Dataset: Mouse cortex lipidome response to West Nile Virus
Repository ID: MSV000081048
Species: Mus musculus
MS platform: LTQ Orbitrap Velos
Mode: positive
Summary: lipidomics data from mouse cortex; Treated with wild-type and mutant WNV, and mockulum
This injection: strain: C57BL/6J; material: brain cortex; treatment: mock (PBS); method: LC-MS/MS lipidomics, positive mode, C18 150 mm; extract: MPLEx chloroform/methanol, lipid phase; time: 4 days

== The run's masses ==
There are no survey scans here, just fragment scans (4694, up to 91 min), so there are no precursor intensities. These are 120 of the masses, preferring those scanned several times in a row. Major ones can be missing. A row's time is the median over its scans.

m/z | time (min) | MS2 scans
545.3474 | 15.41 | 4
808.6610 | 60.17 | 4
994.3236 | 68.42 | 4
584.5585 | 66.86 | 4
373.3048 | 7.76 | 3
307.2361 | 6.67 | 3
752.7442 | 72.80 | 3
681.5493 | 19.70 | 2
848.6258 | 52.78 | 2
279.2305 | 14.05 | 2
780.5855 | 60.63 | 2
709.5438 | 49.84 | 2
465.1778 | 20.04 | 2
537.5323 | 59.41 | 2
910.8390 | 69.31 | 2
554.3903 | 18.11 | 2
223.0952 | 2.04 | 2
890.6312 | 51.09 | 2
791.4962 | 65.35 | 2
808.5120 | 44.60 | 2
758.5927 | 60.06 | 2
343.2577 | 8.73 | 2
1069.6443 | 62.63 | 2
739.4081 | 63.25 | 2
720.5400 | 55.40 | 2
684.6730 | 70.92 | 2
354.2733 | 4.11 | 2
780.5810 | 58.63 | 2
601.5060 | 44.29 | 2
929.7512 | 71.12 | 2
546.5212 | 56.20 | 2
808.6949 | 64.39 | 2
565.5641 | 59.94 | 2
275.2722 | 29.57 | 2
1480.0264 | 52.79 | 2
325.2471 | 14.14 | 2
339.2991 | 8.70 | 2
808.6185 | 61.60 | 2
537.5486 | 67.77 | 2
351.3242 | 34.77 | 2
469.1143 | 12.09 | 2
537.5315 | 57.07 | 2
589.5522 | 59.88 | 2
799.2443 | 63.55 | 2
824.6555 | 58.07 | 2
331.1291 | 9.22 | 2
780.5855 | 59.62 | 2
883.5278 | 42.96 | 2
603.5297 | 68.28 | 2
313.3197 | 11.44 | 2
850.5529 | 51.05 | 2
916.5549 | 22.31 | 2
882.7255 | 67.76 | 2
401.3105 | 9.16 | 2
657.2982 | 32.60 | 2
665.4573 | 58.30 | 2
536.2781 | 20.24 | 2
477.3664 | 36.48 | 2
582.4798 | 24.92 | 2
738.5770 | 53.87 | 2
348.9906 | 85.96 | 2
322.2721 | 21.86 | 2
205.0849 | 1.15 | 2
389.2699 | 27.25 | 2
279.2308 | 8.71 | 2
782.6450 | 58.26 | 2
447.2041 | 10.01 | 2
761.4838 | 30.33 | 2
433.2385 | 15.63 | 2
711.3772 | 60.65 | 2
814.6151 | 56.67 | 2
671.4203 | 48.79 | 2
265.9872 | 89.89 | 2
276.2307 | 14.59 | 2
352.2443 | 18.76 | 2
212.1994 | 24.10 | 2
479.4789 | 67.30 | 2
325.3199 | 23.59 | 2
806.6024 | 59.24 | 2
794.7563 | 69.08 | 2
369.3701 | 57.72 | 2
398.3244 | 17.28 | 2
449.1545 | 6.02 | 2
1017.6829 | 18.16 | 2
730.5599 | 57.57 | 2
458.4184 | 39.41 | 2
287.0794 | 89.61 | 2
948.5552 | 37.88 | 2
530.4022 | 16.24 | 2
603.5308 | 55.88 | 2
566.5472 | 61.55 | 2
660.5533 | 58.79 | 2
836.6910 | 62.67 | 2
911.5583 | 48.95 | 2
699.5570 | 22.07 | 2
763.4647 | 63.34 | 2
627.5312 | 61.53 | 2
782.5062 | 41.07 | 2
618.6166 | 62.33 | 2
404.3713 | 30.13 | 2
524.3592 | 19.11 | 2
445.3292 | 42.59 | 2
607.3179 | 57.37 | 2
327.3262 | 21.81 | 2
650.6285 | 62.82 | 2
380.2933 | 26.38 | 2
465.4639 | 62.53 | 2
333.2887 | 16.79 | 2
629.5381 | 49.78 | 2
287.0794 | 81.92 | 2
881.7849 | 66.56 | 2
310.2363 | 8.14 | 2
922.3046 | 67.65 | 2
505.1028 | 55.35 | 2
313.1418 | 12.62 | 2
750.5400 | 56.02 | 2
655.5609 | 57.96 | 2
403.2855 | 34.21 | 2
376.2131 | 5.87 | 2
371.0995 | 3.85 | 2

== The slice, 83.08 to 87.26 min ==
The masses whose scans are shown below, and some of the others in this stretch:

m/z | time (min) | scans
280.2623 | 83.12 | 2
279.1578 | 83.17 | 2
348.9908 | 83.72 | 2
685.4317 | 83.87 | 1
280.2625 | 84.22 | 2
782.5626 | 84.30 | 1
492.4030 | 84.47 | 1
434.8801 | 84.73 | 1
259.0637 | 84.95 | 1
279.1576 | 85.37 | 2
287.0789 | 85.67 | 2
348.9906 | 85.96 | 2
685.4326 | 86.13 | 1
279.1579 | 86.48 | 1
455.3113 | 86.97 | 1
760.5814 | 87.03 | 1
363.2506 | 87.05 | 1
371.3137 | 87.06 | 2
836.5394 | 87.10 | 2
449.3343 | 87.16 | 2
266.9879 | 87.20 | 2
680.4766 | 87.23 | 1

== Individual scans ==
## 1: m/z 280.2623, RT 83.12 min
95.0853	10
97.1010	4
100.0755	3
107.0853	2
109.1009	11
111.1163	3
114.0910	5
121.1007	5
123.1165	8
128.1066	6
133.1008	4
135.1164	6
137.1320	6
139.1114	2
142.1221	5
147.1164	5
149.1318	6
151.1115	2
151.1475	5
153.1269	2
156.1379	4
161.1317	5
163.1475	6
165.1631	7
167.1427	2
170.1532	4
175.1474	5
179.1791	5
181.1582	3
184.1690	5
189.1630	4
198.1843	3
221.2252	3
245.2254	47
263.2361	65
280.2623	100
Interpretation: Ion formula C18H34NO+; adduct and structure open. Confidence 1.00.
Peak formulas, by exact mass: 280.2623 precursor; 263.2361 C18H31O+ loss of NH3; 245.2254 C18H29+ loss of H2O + NH3; 221.2252 C16H29+ loss of C2H5NO; 198.1843 C12H24NO+ loss of C6H10; 184.1690 C11H22NO+ loss of C7H12; 181.1582 C12H21O+ loss of C6H13N; 179.1791 C13H23+; 170.1532 C10H20NO+; 165.1631 C12H21+; 163.1475 C12H19+; 156.1379 C9H18NO+; 151.1475 C11H19+; 149.1318 C11H17+; 147.1164 C11H15+; 142.1221 C8H16NO+; 137.1320 C10H17+; 135.1164 C10H15+; 133.1008 C10H13+; 128.1066 C7H14NO+; 123.1165 C9H15+; 121.1007 C9H13+; 114.0910 C6H12NO+; 111.1163 C8H15+; 109.1009 C8H13+; 100.0755 C5H10NO+; 97.1010 C7H13+; 95.0853 C7H11+

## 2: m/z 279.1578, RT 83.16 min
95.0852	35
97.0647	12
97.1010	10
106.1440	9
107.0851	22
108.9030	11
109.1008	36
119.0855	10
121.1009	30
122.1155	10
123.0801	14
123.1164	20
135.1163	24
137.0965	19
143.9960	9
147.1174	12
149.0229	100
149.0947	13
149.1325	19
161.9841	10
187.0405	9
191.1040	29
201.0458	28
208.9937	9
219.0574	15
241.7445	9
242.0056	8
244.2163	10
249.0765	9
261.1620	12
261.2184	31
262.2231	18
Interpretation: Likely formula C16H22O4 ([M+H]+, ion C16H23O4+). Confidence 0.92. Class: Benzene and substituted derivatives.
Peak formulas, by exact mass: 149.1325 C11H17+; 149.0947 C10H13O+; 149.0229 C8H5O3+; 147.1174 C11H15+; 137.0965 C9H13O+; 135.1163 C10H15+; 123.1164 C9H15+; 123.0801 C8H11O+; 121.1009 C9H13+; 119.0855 C9H11+; 109.1008 C8H13+; 107.0851 C8H11+; 97.1010 C7H13+; 97.0647 C6H9O+; 95.0852 C7H11+

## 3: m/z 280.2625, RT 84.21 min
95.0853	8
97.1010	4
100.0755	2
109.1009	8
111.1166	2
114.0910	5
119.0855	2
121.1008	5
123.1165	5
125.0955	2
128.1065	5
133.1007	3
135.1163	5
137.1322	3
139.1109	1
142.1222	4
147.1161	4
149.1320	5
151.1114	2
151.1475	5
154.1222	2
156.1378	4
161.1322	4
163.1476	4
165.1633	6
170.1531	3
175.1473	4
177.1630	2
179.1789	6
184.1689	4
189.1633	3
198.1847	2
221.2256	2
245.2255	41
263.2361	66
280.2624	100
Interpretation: Ion formula C18H34NO+; adduct and structure open. Confidence 1.00. Class: Fatty Acyls.
Peak formulas, by exact mass: 280.2624 precursor; 263.2361 C18H31O+ loss of NH3; 245.2255 C18H29+ loss of H2O + NH3; 184.1689 C11H22NO+ loss of C7H12; 179.1789 C13H23+; 170.1531 C10H20NO+; 165.1633 C12H21+; 163.1476 C12H19+; 156.1378 C9H18NO+; 151.1475 C11H19+; 149.1320 C11H17+; 147.1161 C11H15+; 142.1222 C8H16NO+; 137.1322 C10H17+; 135.1163 C10H15+; 133.1007 C10H13+; 128.1065 C7H14NO+; 123.1165 C9H15+; 121.1008 C9H13+; 114.0910 C6H12NO+; 109.1009 C8H13+; 97.1010 C7H13+; 95.0853 C7H11+

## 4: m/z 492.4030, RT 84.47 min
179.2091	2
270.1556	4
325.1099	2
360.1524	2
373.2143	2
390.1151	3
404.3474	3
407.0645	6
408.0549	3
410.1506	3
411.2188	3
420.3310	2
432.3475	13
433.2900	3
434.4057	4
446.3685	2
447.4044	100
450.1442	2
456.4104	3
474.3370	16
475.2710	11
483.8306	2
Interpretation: Candidate ion formulas, none certain: C30H54NO4+, score 0.10.

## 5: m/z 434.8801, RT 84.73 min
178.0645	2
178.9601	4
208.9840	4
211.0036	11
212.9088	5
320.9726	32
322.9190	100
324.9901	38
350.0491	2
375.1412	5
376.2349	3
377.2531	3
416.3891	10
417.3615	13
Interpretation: Likely inorganic or metal-containing ion. A better scan would help confirm this. Confidence 0.77.

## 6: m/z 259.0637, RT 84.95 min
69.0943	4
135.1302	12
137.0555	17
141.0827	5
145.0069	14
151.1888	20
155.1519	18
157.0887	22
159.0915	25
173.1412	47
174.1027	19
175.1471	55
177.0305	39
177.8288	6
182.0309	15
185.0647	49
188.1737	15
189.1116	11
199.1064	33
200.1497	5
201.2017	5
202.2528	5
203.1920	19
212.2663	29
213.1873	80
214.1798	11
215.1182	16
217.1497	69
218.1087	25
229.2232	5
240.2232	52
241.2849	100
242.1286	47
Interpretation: Neutral losses: C2H2O3 to 185.0647. By mass alone: 159.0915 C10H11N2+. Commonly read as 159.0915 (tryptophan immonium), though other structures fit.

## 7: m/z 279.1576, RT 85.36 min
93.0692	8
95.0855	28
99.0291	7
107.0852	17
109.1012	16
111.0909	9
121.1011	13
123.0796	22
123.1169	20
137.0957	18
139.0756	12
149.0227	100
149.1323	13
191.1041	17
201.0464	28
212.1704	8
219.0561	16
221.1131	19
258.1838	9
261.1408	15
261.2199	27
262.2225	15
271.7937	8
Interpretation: Likely formula C16H22O4 ([M+H]+, ion C16H23O4+). Confidence 0.94.
Peak formulas, by exact mass: 149.1323 C11H17+; 149.0227 C8H5O3+; 139.0756 C8H11O2+; 137.0957 C9H13O+; 123.1169 C9H15+; 123.0796 C8H11O+; 121.1011 C9H13+; 109.1012 C8H13+; 107.0852 C8H11+; 95.0855 C7H11+; 93.0692 C7H9+

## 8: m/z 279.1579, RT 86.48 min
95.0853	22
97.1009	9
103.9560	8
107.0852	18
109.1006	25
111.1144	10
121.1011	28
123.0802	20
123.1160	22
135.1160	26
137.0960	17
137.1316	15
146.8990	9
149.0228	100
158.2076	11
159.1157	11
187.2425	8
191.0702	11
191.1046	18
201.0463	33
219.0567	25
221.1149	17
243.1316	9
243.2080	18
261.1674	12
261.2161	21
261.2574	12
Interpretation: Ion formula C16H23O4+; adduct and structure open. Confidence 0.99.
Peak formulas, by exact mass: 191.0702 C11H11O3+ loss of C5H12O; 159.1157 C12H15+; 149.0228 C8H5O3+; 137.1316 C10H17+; 137.0960 C9H13O+; 135.1160 C10H15+; 123.1160 C9H15+; 123.0802 C8H11O+; 121.1011 C9H13+; 109.1006 C8H13+; 107.0852 C8H11+; 97.1009 C7H13+; 95.0853 C7H11+

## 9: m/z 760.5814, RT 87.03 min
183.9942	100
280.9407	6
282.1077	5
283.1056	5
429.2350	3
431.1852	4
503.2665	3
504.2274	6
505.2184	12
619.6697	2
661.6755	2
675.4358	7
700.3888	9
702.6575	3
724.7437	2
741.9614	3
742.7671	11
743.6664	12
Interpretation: Probably PC 34:1, C42H82NO8P, as [M+H]+. Confidence 0.74.

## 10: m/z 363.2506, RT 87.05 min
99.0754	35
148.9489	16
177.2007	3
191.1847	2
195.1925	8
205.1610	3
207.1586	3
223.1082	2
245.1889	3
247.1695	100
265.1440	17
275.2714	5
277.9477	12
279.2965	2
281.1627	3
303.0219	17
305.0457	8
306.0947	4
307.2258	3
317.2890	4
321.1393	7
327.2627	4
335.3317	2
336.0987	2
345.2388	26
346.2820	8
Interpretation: Ion formula C22H35O4+; adduct and structure open.

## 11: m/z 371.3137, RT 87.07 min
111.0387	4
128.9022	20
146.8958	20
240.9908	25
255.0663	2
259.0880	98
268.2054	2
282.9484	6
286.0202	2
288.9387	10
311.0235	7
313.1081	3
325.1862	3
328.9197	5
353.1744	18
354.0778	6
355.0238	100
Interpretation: Ion formula C22H43O4+; adduct and structure open. A better scan would help confirm this. Much of the strong signal is not assigned to this ion.

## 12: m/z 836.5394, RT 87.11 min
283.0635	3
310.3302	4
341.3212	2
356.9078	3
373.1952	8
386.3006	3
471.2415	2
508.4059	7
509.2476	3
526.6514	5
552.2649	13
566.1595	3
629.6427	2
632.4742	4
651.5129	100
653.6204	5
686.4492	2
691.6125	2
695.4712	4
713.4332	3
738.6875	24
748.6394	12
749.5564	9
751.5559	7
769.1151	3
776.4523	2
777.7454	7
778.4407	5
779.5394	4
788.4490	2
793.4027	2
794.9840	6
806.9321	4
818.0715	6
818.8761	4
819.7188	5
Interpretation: Best ion formula, uncertain: C46H79NO10P+. Confidence 0.58.
Peak formulas, by exact mass: 373.1952 C29H25+

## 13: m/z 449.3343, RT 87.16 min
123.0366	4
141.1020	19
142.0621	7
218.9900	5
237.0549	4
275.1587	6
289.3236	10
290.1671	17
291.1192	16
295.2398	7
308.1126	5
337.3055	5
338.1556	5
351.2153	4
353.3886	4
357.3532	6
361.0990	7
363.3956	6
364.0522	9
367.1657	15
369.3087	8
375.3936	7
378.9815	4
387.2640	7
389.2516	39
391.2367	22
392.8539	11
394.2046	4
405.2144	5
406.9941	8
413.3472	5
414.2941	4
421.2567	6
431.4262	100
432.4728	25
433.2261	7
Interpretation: Best ion formula, uncertain: C26H45N2O4+. A better scan would help confirm this.

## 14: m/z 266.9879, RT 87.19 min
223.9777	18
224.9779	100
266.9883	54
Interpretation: Likely inorganic or metal-containing ion. Confidence 0.80.

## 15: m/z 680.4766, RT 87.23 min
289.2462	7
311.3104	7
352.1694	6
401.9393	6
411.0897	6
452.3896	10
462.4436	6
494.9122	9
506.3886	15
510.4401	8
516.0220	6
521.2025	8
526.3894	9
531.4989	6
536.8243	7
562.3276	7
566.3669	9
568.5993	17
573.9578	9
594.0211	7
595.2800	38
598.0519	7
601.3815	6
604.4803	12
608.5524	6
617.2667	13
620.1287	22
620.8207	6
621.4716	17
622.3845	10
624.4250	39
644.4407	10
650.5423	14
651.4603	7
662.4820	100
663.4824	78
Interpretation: Best ion formula, uncertain: C42H67NO4P+. This ion alone may not settle the call.

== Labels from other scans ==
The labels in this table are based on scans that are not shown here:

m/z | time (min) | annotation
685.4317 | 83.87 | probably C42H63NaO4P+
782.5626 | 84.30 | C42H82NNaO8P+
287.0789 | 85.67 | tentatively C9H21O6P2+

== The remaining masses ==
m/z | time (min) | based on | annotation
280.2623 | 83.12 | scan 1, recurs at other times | C18H34NO+ (perhaps background, or a peak's tail)
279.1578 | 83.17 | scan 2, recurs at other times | probably C16H22O4 [M+H]+ (perhaps background, or a peak's tail)
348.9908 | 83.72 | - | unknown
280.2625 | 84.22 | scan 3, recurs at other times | C18H34NO+ (perhaps background, or a peak's tail)
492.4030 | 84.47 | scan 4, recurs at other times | unknown (perhaps background, or a peak's tail)
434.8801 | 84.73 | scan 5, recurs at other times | probably an inorganic or metal-containing ion (perhaps background, or a peak's tail)
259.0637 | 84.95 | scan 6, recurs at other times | unknown (perhaps background, or a peak's tail)
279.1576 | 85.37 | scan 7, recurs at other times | probably C16H22O4 [M+H]+ (perhaps background, or a peak's tail)
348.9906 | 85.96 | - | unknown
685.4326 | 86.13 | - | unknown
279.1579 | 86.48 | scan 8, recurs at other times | C16H23O4+ (perhaps background, or a peak's tail)
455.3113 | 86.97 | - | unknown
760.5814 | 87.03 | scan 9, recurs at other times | likely PC 34:1, C42H82NO8P [M+H]+ (perhaps background, or a peak's tail)
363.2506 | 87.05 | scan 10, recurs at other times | probably C22H35O4+ (perhaps background, or a peak's tail)
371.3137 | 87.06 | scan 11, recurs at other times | probably C22H43O4+ (the spectrum may be mixed) (perhaps background, or a peak's tail)
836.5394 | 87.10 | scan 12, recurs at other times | tentatively C46H79NO10P+ (perhaps background, or a peak's tail)
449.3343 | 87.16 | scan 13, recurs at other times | tentatively C26H45N2O4+ (perhaps background, or a peak's tail)
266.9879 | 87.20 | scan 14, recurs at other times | probably an inorganic or metal-containing ion (perhaps background, or a peak's tail)
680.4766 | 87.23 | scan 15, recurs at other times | tentatively C42H67NO4P+ (perhaps background, or a peak's tail)